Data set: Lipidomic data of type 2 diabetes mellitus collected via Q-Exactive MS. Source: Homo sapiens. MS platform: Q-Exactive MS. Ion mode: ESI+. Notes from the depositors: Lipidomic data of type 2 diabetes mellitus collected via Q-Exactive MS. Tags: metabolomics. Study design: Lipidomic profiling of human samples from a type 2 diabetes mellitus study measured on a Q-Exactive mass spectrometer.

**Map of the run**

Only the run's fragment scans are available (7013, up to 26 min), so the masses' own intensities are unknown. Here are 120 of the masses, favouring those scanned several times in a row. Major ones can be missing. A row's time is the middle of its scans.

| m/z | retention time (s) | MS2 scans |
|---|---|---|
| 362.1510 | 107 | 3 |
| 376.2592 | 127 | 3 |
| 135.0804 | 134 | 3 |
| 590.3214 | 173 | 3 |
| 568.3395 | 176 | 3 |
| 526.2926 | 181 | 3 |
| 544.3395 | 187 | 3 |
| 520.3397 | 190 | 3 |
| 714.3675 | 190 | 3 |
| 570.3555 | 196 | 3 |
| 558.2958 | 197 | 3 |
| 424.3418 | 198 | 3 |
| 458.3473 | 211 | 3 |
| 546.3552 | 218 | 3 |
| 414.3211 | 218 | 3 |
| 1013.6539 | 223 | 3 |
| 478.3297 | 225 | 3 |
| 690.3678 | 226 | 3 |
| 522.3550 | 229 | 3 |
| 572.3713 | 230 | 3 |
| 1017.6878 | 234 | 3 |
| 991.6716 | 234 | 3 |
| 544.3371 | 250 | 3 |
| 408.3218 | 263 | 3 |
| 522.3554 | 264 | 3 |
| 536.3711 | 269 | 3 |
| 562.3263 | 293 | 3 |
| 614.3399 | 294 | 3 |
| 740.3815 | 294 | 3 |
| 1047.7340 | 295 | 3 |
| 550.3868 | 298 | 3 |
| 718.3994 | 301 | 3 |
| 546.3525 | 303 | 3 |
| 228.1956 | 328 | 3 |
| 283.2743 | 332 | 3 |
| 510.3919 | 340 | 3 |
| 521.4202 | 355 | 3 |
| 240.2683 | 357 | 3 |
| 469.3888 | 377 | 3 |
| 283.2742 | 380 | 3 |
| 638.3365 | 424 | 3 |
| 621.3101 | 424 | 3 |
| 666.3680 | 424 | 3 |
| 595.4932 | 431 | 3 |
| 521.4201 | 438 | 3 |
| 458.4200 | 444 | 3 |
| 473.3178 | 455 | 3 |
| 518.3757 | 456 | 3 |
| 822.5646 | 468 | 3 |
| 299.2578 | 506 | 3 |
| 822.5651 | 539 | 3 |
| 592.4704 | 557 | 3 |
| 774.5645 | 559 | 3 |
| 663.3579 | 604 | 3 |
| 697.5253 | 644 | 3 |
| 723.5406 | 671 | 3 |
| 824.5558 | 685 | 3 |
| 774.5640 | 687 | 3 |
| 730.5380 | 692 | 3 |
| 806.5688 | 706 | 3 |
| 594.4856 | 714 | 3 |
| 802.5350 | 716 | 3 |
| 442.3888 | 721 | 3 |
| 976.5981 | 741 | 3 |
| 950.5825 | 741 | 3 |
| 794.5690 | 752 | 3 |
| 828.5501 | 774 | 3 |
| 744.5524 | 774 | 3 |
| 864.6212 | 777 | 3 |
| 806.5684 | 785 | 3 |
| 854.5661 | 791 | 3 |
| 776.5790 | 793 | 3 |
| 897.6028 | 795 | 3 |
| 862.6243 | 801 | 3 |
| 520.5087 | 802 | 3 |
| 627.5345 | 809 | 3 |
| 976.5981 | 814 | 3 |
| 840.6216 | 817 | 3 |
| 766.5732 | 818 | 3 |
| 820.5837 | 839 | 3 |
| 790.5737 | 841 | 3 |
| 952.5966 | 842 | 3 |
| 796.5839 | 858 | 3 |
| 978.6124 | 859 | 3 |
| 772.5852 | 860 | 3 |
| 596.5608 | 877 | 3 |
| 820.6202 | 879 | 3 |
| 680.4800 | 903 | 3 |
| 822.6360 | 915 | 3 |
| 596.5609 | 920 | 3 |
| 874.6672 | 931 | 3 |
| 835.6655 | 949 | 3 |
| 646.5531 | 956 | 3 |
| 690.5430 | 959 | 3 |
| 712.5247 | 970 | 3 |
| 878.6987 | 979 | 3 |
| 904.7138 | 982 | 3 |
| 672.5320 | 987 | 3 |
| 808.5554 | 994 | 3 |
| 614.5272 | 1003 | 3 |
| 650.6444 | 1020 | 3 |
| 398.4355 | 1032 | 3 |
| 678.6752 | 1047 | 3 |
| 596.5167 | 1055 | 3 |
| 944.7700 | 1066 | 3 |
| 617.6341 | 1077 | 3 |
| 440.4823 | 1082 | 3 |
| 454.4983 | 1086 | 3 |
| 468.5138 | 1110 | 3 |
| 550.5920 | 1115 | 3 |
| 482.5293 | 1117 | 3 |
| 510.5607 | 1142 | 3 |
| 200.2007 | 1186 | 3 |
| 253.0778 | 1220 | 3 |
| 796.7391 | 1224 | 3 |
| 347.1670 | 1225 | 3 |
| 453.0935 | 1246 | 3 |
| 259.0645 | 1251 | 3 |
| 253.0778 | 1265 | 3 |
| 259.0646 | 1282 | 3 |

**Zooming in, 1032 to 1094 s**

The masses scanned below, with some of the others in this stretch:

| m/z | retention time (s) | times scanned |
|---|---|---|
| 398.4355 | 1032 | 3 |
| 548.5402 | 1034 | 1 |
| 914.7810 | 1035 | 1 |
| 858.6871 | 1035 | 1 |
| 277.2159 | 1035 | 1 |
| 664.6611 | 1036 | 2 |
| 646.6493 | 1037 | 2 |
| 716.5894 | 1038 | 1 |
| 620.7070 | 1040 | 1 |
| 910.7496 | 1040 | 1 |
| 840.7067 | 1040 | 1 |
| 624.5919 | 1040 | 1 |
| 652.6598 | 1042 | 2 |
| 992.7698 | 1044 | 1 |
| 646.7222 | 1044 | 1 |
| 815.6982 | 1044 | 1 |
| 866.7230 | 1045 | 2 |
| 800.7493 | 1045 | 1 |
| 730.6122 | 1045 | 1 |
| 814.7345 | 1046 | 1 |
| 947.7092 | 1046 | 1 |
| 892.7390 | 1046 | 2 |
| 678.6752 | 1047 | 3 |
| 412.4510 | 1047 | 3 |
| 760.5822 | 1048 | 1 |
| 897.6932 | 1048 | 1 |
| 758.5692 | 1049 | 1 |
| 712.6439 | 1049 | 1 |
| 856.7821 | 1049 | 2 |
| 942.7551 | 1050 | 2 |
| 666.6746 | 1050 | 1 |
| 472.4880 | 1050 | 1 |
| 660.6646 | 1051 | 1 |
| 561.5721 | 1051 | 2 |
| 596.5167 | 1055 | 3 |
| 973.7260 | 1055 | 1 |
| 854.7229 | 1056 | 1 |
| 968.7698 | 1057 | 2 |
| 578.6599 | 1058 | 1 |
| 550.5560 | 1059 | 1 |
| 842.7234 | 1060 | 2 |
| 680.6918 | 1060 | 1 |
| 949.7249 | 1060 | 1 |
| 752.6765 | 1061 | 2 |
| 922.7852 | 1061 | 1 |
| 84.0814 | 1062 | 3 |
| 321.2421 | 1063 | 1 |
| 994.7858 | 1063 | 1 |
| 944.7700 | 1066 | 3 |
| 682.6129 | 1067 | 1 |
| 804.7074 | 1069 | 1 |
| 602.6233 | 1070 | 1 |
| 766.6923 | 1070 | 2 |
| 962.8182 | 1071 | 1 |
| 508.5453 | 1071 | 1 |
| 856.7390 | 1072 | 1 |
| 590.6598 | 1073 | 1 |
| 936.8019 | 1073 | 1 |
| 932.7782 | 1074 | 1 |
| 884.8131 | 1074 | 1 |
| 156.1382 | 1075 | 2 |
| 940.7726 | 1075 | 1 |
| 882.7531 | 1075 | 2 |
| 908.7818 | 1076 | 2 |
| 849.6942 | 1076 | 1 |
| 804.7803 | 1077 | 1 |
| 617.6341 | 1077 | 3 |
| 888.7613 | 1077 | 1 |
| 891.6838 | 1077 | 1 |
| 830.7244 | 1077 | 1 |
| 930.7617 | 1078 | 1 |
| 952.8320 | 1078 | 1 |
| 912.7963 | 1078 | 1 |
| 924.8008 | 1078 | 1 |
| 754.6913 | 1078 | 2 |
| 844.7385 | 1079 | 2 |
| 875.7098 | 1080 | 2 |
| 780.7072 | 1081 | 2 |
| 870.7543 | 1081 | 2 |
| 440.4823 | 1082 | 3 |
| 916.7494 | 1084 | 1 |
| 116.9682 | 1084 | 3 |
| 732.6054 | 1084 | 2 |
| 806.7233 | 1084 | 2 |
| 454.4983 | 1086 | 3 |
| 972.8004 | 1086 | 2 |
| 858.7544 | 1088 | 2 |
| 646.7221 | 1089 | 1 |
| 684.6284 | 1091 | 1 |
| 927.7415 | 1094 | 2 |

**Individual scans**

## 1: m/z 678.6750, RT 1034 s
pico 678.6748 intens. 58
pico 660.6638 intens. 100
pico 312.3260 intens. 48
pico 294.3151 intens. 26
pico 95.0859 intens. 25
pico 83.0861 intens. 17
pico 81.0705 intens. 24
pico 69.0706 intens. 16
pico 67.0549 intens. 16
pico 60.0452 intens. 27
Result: Ion formula C44H88NO3+; adduct and structure open. (p = 0.95). Likely class: Sphingolipids.
Annotated peaks: 60.0452 = C2H6NO+; 67.0549 = C5H7+; 69.0706 = C5H9+; 81.0705 = C6H9+; 83.0861 = C6H11+; 95.0859 = C7H11+; 312.3260 = C20H42NO+; 678.6748 = precursor

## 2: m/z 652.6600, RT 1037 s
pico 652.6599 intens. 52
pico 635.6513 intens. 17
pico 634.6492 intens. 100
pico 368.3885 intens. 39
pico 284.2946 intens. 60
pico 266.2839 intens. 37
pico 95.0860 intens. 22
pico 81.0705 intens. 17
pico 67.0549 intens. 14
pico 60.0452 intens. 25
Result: Probably Cer 42:0;O2, C42H85NO3, as [M+H]+.

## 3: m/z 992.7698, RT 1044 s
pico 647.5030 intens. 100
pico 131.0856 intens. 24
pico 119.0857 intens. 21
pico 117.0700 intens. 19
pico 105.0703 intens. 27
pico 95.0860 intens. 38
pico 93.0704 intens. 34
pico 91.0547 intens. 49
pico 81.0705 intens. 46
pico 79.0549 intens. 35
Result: [M+NH4]+ of TG 62:14, C65H98O6 (rule-based lipid annotation).
Annotated peaks: 79.0549 = C6H7+; 81.0705 = C6H9+; 91.0547 = C7H7+; 93.0704 = C7H9+; 95.0860 = C7H11+; 105.0703 = C8H9+; 117.0700 = C9H9+; 119.0857 = C9H11+; 131.0856 = C10H11+

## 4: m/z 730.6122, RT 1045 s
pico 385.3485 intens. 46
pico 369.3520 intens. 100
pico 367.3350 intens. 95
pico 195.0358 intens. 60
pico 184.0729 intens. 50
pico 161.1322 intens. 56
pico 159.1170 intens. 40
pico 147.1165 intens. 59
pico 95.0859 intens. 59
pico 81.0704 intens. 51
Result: Fragments with one fitting formula: 159.1170 C12H15+, 95.0859 C7H11+, 81.0704 C6H9+.

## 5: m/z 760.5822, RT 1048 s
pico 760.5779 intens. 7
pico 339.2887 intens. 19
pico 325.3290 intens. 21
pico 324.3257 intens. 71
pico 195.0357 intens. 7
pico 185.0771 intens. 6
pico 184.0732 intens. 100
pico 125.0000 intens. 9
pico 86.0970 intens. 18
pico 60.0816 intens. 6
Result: phosphatidylcholine; PC 34:1; C42H82NO8P; [M+H]+.
Annotated peaks: 60.0816 = C3H10N+; 86.0970 = C5H12N+; 125.0000 = C2H6O4P+; 184.0732 = C5H15NO4P+

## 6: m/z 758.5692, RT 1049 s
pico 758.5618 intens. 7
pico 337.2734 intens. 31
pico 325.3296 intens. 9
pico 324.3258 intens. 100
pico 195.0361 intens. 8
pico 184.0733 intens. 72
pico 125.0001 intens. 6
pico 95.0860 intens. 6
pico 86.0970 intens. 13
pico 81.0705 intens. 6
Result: PC 34:2, C42H80NO8P, [M+H]+; phosphatidylcholine by its class-specific fragments. Sum composition; the individual chains are not resolved.
Annotated peaks: 81.0705 = C6H9+; 86.0970 = C5H12N+; 95.0860 = C7H11+; 125.0001 = C2H6O4P+; 184.0733 = C5H15NO4P+

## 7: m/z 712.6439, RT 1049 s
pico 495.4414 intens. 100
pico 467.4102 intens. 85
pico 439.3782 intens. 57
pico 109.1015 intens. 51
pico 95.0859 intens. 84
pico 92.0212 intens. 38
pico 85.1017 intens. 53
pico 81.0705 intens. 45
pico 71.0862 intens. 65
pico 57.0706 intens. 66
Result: Ion formula C43H86NO6+; adduct and structure open. (p = 1.00).
Annotated peaks: 57.0706 = C4H9+; 71.0862 = C5H11+; 81.0705 = C6H9+; 85.1017 = C6H13+; 95.0859 = C7H11+; 109.1015 = C8H13+; 439.3782 = C27H51O4+; 467.4102 = C29H55O4+; 495.4414 = C31H59O4+

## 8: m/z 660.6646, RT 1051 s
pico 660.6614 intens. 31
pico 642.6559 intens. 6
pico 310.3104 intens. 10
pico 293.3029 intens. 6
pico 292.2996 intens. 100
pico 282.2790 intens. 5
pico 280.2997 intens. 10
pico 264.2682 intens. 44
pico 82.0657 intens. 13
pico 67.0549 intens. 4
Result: Fragments are those of a ceramide. Mass fits Cer 44:1;O2, C44H87NO3, as [M+H-H2O]+.
Annotated peaks: 67.0549 = C5H7+; 82.0657 = C5H8N+; 282.2790 = C18H36NO+; 310.3104 = C20H40NO+; 642.6559 = C44H84NO+ (H2O lost); 660.6614 = precursor

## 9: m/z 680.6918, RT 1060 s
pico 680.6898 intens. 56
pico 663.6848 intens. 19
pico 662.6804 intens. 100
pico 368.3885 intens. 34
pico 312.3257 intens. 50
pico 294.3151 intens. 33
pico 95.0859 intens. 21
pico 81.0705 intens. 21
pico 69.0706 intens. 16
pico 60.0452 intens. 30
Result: Ion formula C44H90NO3+; adduct and structure open.

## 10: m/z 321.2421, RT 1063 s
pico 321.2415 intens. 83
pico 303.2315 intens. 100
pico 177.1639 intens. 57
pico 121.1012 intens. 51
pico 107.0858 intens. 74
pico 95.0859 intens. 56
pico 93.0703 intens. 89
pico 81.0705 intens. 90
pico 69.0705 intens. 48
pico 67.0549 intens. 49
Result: Ion formula C20H33O3+; adduct and structure open. (p = 1.00).
Annotated peaks: 67.0549 = C5H7+; 69.0705 = C5H9+; 81.0705 = C6H9+; 93.0703 = C7H9+; 95.0859 = C7H11+; 107.0858 = C8H11+; 121.1012 = C9H13+; 177.1639 = C13H21+ (C7H12O3 lost); 321.2415 = precursor

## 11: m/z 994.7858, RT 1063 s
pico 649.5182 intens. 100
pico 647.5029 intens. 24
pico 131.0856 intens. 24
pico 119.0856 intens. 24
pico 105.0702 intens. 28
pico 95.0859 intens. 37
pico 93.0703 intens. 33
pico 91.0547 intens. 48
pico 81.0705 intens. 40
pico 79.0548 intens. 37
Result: Level 3: TG 62:13 | C65H100O6 | [M+NH4]+.
Annotated peaks: 79.0548 = C6H7+; 81.0705 = C6H9+; 91.0547 = C7H7+; 93.0703 = C7H9+; 95.0859 = C7H11+; 105.0702 = C8H9+; 119.0856 = C9H11+; 131.0856 = C10H11+

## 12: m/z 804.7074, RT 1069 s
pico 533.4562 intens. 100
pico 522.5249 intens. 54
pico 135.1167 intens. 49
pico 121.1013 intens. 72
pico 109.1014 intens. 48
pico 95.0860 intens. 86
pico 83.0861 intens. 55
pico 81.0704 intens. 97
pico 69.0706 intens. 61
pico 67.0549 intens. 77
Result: Ion formula C50H94NO6+; adduct and structure open. (p = 0.99). Likely class: Glycerolipids.
Annotated peaks: 67.0549 = C5H7+; 69.0706 = C5H9+; 81.0704 = C6H9+; 83.0861 = C6H11+; 95.0860 = C7H11+; 109.1014 = C8H13+; 121.1013 = C9H13+; 135.1167 = C10H15+; 522.5249 = C34H68NO2+; 533.4562 = C34H61O4+

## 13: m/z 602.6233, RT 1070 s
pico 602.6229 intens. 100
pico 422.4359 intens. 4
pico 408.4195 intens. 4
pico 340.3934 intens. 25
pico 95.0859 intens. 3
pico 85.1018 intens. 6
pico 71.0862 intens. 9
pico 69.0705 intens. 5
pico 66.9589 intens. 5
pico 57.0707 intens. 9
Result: Best ion formula, uncertain: C41H80NO+. (p = 0.74). Likely class: Fatty Acyls.
Candidates for C41H79NO [M+H]+, with the chance of each: CCCCCC=CCC=CCCCCCCCC(=O)NCCCCCCCCCCCCCCCCCCCCCCC (in silico): 8%; CCCCCC=CCC=CCCCCCCCC(=O)N(C)CCCCCCCCCCCCCCCCCCCCCC (in silico): 5%; something else: 87%
Annotated peaks: 57.0707 = C4H9+; 69.0705 = C5H9+; 71.0862 = C5H11+; 85.1018 = C6H13+; 95.0859 = C7H11+; 422.4359 = C28H56NO+ (C13H24 lost); 602.6229 = precursor

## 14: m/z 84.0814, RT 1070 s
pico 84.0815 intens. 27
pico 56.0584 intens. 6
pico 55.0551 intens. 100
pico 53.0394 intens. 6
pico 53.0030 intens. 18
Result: Best ion formula, uncertain: C5H10N+. (p = 0.85).
Annotated peaks: 53.0394 = C4H5+ (CH5N lost); 55.0551 = C4H7+ (CH3N lost); 84.0815 = precursor

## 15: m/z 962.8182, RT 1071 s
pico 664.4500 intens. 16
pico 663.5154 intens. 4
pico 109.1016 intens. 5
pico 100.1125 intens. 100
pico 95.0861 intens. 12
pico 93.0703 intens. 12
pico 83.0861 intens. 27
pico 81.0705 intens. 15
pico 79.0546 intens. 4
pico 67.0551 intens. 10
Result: Best ion formula, uncertain: C62H108NO6+. (p = 0.58).
Annotated peaks: 67.0551 = C5H7+; 79.0546 = C6H7+; 81.0705 = C6H9+; 83.0861 = C6H11+; 93.0703 = C7H9+; 95.0861 = C7H11+; 109.1016 = C8H13+

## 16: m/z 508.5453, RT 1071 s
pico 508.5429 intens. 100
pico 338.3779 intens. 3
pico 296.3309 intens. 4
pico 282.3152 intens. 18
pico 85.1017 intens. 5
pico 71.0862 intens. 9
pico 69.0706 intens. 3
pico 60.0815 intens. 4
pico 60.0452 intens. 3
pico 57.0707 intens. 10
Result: Fragments with one fitting formula: 85.1017 C6H13+, 71.0862 C5H11+.

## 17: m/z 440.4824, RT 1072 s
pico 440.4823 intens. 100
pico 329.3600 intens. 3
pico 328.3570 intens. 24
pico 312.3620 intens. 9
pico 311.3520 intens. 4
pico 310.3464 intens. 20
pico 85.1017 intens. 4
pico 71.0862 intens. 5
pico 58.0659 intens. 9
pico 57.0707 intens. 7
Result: Ion formula C29H62NO+; adduct and structure open.

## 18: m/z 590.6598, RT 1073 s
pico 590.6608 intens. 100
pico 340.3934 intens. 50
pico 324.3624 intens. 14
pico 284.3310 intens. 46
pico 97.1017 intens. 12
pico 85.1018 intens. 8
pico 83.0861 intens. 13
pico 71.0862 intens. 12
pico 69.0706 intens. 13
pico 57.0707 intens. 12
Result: Best ion formula, uncertain: C41H84N+. (p = 0.66).
Candidates for C41H84N [M]+, with the chance of each: [(Z)-docos-13-enyl]-heptadecyl-dimethylazanium, CCCCCCCCC=CCCCCCCCCCCCC[N+](C)(C)CCCCCCCCCCCCCCCCC: 12%; CCCCCCCCC=CCCCCCCCC[N+](C)(CCCC)CCCCCCCCCCCCCCCCCC (in silico): 9%; something else: 79%
Annotated peaks: 57.0707 = C4H9+; 69.0706 = C5H9+; 71.0862 = C5H11+; 83.0861 = C6H11+; 85.1018 = C6H13+; 97.1017 = C7H13+; 324.3624 = C22H46N+; 590.6608 = precursor

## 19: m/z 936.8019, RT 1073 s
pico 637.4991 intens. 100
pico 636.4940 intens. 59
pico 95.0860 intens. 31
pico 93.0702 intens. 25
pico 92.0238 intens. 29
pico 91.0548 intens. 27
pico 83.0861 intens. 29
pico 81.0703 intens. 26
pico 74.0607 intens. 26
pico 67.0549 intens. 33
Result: Best ion formula, uncertain: C60H106NO6+. (p = 0.74). Likely class: Glycerolipids.
Annotated peaks: 67.0549 = C5H7+; 81.0703 = C6H9+; 83.0861 = C6H11+; 91.0548 = C7H7+; 93.0702 = C7H9+; 95.0860 = C7H11+

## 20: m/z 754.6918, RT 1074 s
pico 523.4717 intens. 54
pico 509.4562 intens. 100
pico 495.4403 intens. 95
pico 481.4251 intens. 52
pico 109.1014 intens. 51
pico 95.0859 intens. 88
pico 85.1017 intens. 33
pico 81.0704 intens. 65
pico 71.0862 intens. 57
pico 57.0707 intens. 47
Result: Lipid: TG 43:0 (C46H88O6, [M+NH4]+).
Annotated peaks: 57.0707 = C4H9+; 71.0862 = C5H11+; 81.0704 = C6H9+; 85.1017 = C6H13+; 95.0859 = C7H11+; 109.1014 = C8H13+; 481.4251 = C30H57O4+; 509.4562 = C32H61O4+

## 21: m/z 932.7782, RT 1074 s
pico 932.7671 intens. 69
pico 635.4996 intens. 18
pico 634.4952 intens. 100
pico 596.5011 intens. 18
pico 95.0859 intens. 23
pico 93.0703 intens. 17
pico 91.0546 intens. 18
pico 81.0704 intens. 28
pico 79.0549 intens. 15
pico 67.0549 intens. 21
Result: Fragments with one fitting formula: 95.0859 C7H11+, 93.0703 C7H9+, 91.0546 C7H7+, 81.0704 C6H9+, 79.0549 C6H7+, 67.0549 C5H7+. Commonly read as 91.0546 (benzyl or tropylium), though other structures fit.

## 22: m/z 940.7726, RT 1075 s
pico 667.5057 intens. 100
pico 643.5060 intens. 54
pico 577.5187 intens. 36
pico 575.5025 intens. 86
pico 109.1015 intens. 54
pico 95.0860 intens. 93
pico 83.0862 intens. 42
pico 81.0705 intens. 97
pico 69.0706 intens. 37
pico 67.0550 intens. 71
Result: Fragments with one fitting formula: 109.1015 C8H13+, 95.0860 C7H11+, 83.0862 C6H11+, 81.0705 C6H9+, 69.0706 C5H9+, 67.0550 C5H7+.

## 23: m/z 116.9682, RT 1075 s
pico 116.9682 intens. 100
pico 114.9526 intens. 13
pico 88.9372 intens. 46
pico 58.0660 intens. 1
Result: Reads as inorganic or metal-containing ion. (p = 0.80)

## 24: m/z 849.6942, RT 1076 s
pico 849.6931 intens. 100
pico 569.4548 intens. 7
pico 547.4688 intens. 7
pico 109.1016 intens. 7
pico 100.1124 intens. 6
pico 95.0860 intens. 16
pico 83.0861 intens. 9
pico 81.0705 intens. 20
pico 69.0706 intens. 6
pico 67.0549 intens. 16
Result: Best ion formula, uncertain: C53H94NaO6+.
Annotated peaks: 67.0549 = C5H7+; 69.0706 = C5H9+; 81.0705 = C6H9+; 83.0861 = C6H11+; 95.0860 = C7H11+; 109.1016 = C8H13+; 569.4548 = C35H62NaO4+; 849.6931 = precursor

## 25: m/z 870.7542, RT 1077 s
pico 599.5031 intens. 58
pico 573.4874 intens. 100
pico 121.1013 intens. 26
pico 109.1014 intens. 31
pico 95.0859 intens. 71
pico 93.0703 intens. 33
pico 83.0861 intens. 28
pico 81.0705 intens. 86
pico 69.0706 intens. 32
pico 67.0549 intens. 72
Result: Level 3: TG 52:5 | C55H96O6 | [M+NH4]+.
Annotated peaks: 67.0549 = C5H7+; 69.0706 = C5H9+; 81.0705 = C6H9+; 83.0861 = C6H11+; 93.0703 = C7H9+; 95.0859 = C7H11+; 109.1014 = C8H13+; 121.1013 = C9H13+

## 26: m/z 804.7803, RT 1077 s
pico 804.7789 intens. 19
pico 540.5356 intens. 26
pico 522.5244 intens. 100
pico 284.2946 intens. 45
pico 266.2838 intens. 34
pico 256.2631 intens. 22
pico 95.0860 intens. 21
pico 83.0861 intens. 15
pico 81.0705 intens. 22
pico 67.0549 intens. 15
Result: Fragments with one fitting formula: 95.0860 C7H11+, 83.0861 C6H11+, 81.0705 C6H9+, 67.0549 C5H7+.

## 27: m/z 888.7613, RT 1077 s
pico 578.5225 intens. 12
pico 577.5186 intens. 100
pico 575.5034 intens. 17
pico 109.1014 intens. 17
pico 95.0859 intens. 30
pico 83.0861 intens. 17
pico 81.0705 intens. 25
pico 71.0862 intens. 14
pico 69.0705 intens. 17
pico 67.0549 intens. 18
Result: Ion formula C55H102NO7+; adduct and structure open. (p = 0.93). Likely class: Glycerolipids.
Annotated peaks: 67.0549 = C5H7+; 69.0705 = C5H9+; 71.0862 = C5H11+; 81.0705 = C6H9+; 83.0861 = C6H11+; 95.0859 = C7H11+; 109.1014 = C8H13+; 575.5034 = C37H67O4+

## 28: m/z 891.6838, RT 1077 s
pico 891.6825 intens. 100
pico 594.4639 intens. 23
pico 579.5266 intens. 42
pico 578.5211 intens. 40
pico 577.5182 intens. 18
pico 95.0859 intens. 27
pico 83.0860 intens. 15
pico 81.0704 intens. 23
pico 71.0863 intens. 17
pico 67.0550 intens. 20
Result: Appears at about the same time as scan 25, and together they fit one molecule, C55H96O6, as [M+NH4]+ there and [M+K]+ here. That would make the ion C55H96KO6+.
Annotated peaks: 67.0550 = C5H7+; 71.0863 = C5H11+; 81.0704 = C6H9+; 83.0860 = C6H11+; 95.0859 = C7H11+; 578.5211 = C39H71K+•; 579.5266 = C39H72K+; 891.6825 = precursor

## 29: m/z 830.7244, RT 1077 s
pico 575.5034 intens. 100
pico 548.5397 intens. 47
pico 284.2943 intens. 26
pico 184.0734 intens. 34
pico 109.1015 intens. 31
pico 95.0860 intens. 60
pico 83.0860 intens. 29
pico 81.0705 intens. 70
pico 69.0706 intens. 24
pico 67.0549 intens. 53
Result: The ion is best explained as C52H96NO6+.
Annotated peaks: 67.0549 = C5H7+; 69.0706 = C5H9+; 81.0705 = C6H9+; 83.0860 = C6H11+; 95.0860 = C7H11+; 109.1015 = C8H13+; 575.5034 = C37H67O4+

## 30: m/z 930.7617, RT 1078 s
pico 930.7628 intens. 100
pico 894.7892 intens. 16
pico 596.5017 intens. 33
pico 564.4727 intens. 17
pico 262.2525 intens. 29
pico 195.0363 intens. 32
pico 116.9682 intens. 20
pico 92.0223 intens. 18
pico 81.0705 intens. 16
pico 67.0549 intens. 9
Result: Precursor loses HCl to 894.7892. Fragments with one fitting formula: 81.0705 C6H9+, 67.0549 C5H7+.

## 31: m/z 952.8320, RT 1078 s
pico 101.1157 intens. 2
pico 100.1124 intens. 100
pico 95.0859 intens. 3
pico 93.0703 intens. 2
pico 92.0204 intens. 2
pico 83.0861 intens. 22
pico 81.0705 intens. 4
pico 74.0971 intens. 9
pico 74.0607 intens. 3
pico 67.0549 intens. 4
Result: Best ion formula, uncertain: C61H110NO6+. (p = 0.58).
Annotated peaks: 67.0549 = C5H7+; 81.0705 = C6H9+; 83.0861 = C6H11+

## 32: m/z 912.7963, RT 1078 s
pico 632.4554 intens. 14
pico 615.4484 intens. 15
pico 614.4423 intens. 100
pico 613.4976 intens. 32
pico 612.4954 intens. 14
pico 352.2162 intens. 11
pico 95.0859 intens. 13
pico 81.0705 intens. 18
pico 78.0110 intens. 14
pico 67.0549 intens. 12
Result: Best ion formula, uncertain: C58H106NO6+. Some main peaks are unassigned, so the spectrum may be mixed.

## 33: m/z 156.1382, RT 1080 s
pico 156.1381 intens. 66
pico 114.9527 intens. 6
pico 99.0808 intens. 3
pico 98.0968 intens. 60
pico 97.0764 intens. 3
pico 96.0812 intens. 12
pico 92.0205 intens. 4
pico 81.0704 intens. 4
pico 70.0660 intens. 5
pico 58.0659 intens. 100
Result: [M+H]+ of C9H17NO; best candidate, uncertain: Triacetonamine, CC1(C)CC(=O)CC(C)(C)N1. (p = 0.66).
Candidates for C9H17NO [M+H]+, with the chance of each: Triacetonamine, CC1(C)CC(=O)CC(C)(C)N1: 66%; something else: 34%
Annotated peaks: 58.0659 = C3H8N+ (C6H10O lost); 70.0660 = C4H8N+ (C5H10O lost); 96.0812 = C6H10N+ (C3H8O lost); 98.0968 = C6H12N+ (C3H6O lost); 156.1381 = precursor

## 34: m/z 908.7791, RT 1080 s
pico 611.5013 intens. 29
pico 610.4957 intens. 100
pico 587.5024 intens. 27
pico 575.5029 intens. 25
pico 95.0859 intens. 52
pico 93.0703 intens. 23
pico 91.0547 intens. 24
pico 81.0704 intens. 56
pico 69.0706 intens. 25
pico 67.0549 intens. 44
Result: Fragments with one fitting formula: 95.0859 C7H11+, 93.0703 C7H9+, 91.0547 C7H7+, 81.0704 C6H9+, 69.0706 C5H9+, 67.0549 C5H7+. Commonly read as 91.0547 (benzyl or tropylium), though other structures fit.

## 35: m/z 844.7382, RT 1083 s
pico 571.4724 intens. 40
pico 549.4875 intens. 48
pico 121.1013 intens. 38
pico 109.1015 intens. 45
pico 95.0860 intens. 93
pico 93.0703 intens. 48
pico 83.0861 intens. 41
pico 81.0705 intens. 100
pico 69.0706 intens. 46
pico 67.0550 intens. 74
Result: Level 3: TG 50:4 | C53H94O6 | [M+NH4]+.
Annotated peaks: 67.0550 = C5H7+; 69.0706 = C5H9+; 81.0705 = C6H9+; 83.0861 = C6H11+; 93.0703 = C7H9+; 95.0860 = C7H11+; 109.1015 = C8H13+; 121.1013 = C9H13+; 571.4724 = C37H63O4+

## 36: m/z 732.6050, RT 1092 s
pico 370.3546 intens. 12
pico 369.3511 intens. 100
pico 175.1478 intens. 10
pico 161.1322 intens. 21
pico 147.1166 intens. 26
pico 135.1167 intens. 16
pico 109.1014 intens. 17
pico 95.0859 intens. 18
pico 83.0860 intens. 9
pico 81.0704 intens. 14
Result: Fragments with one fitting formula: 135.1167 C10H15+, 109.1014 C8H13+, 95.0859 C7H11+, 83.0860 C6H11+, 81.0704 C6H9+.

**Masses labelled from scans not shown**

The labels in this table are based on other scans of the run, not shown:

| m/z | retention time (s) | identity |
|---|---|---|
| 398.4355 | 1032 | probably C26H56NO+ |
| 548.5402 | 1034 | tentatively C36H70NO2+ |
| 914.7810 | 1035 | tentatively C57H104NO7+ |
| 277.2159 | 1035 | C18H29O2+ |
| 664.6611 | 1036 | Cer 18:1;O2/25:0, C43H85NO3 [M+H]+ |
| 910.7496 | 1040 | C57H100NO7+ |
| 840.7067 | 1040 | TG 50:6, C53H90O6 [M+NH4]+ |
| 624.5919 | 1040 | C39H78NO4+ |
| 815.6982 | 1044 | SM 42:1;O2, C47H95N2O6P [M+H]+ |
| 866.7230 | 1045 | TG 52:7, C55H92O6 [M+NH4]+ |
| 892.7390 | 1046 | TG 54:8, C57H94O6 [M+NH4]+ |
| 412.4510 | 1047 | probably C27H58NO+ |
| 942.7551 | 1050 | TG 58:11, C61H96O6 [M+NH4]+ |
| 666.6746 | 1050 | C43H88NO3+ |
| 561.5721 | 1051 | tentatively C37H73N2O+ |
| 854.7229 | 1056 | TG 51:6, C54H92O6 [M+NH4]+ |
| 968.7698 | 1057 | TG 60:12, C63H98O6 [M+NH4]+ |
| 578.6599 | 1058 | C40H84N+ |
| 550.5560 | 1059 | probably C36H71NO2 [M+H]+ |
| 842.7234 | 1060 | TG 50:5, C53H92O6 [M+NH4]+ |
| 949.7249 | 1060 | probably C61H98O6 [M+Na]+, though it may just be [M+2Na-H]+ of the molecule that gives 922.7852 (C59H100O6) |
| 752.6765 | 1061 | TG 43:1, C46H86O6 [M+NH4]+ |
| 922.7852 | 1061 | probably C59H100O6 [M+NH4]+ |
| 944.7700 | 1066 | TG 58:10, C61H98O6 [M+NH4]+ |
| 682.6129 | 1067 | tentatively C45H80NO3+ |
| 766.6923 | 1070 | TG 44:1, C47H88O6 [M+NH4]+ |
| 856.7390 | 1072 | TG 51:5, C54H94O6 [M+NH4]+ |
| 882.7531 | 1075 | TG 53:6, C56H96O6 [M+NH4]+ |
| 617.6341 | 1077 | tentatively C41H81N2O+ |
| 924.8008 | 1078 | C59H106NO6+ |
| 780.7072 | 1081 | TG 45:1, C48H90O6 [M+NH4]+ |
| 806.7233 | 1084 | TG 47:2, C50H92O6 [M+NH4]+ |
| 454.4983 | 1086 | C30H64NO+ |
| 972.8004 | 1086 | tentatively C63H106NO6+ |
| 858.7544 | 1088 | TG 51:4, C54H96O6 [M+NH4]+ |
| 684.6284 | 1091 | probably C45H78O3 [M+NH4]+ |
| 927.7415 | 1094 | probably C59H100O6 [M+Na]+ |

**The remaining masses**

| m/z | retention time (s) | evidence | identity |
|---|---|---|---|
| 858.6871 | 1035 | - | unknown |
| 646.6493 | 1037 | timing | probably [M+H-H2O]+ of the molecule that gives 664.6611 (Cer 18:1;O2/25:0) |
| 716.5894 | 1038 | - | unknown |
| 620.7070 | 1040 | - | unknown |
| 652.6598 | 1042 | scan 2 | likely Cer 42:0;O2, C42H85NO3 [M+H]+ |
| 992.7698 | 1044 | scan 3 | TG 62:14, C65H98O6 [M+NH4]+ |
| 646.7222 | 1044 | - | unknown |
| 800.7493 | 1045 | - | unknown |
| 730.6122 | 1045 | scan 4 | unknown |
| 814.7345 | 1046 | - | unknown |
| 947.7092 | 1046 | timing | probably [M+Na]+ of the molecule that gives 942.7551 (TG 58:11) |
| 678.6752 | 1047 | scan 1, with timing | probably [M+H]+ of the molecule that gives 660.6646 (Cer 44:1;O2) |
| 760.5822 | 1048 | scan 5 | PC 34:1, C42H82NO8P [M+H]+ |
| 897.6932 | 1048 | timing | probably [M+Na]+ of the molecule that gives 892.7390 (TG 54:8) |
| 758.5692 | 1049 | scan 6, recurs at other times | PC 34:2, C42H80NO8P [M+H]+ (perhaps background, or a peak's tail) |
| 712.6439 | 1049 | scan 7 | C43H86NO6+ |
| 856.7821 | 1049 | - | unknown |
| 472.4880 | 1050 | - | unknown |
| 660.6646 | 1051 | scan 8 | Cer 44:1;O2, C44H87NO3 [M+H-H2O]+ |
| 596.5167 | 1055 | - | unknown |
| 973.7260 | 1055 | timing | probably [M+Na]+ of the molecule that gives 968.7698 (TG 60:12) |
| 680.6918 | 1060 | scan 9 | probably C44H90NO3+ |
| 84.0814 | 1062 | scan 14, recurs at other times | tentatively C5H10N+ (perhaps background, or a peak's tail) |
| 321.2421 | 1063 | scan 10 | C20H33O3+ |
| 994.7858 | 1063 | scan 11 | TG 62:13, C65H100O6 [M+NH4]+ |
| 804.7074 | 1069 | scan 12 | C50H94NO6+ |
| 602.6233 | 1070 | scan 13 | tentatively C41H80NO+ |
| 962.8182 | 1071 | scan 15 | tentatively C62H108NO6+ |
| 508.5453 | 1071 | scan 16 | unknown |
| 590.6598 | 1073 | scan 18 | tentatively C41H84N+ |
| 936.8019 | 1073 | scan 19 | tentatively C60H106NO6+ |
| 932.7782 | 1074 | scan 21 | unknown |
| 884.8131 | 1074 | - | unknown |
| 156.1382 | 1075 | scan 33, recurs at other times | tentatively Triacetonamine, C9H17NO [M+H]+, usually a lab contaminant (perhaps background, or a peak's tail) |
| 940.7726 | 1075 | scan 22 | unknown |
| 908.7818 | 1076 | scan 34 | unknown |
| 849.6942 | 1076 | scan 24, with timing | probably [M+Na]+ of the molecule that gives 844.7385 (TG 50:4) |
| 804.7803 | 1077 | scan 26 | unknown |
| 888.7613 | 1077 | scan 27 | C55H102NO7+ |
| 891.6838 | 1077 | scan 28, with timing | probably [M+K]+ of the molecule that gives 870.7543 (TG 52:5) |
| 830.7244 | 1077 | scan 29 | C52H96NO6+ |
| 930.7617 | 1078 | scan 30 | unknown |
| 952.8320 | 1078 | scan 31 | tentatively C61H110NO6+ |
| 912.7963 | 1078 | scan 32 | tentatively C58H106NO6+ (the spectrum may be mixed) |
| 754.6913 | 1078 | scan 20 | TG 43:0, C46H88O6 [M+NH4]+ |
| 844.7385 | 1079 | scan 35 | TG 50:4, C53H94O6 [M+NH4]+ |
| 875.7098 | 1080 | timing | probably [M+Na]+ of the molecule that gives 870.7543 (TG 52:5) |
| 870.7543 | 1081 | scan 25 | TG 52:5, C55H96O6 [M+NH4]+ |
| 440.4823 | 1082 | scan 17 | probably C29H62NO+ |
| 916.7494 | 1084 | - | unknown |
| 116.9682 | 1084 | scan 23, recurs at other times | probably an inorganic or metal-containing ion (perhaps background, or a peak's tail) |
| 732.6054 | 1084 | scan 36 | unknown |
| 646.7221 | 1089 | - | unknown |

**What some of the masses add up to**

- At 1036 s, 2 masses probably come from one molecule, Cer 18:1;O2/25:0 (C43H85NO3): 664.6611 [M+H]+ and 646.6493 [M+H-H2O]+.
- At 1046 s, 2 masses probably come from one molecule, TG 54:8 (C57H94O6): 892.7390 [M+NH4]+ and 897.6932 [M+Na]+.
- At 1050 s, 2 masses probably come from one molecule, TG 58:11 (C61H96O6): 942.7551 [M+NH4]+ and 947.7092 [M+Na]+.
- At 1051 s, 2 masses probably come from one molecule, Cer 44:1;O2 (C44H87NO3): 660.6646 [M+H-H2O]+ and 678.6752 [M+H]+.
- At 1057 s, 2 masses probably come from one molecule, TG 60:12 (C63H98O6): 968.7698 [M+NH4]+ and 973.7260 [M+Na]+.
- At 1079 s, 2 masses probably come from one molecule, TG 50:4 (C53H94O6): 844.7385 [M+NH4]+ and 849.6942 [M+Na]+.
- At 1081 s, 3 masses probably come from one molecule, TG 52:5 (C55H96O6): 870.7543 [M+NH4]+, 875.7098 [M+Na]+ and 891.6838 [M+K]+.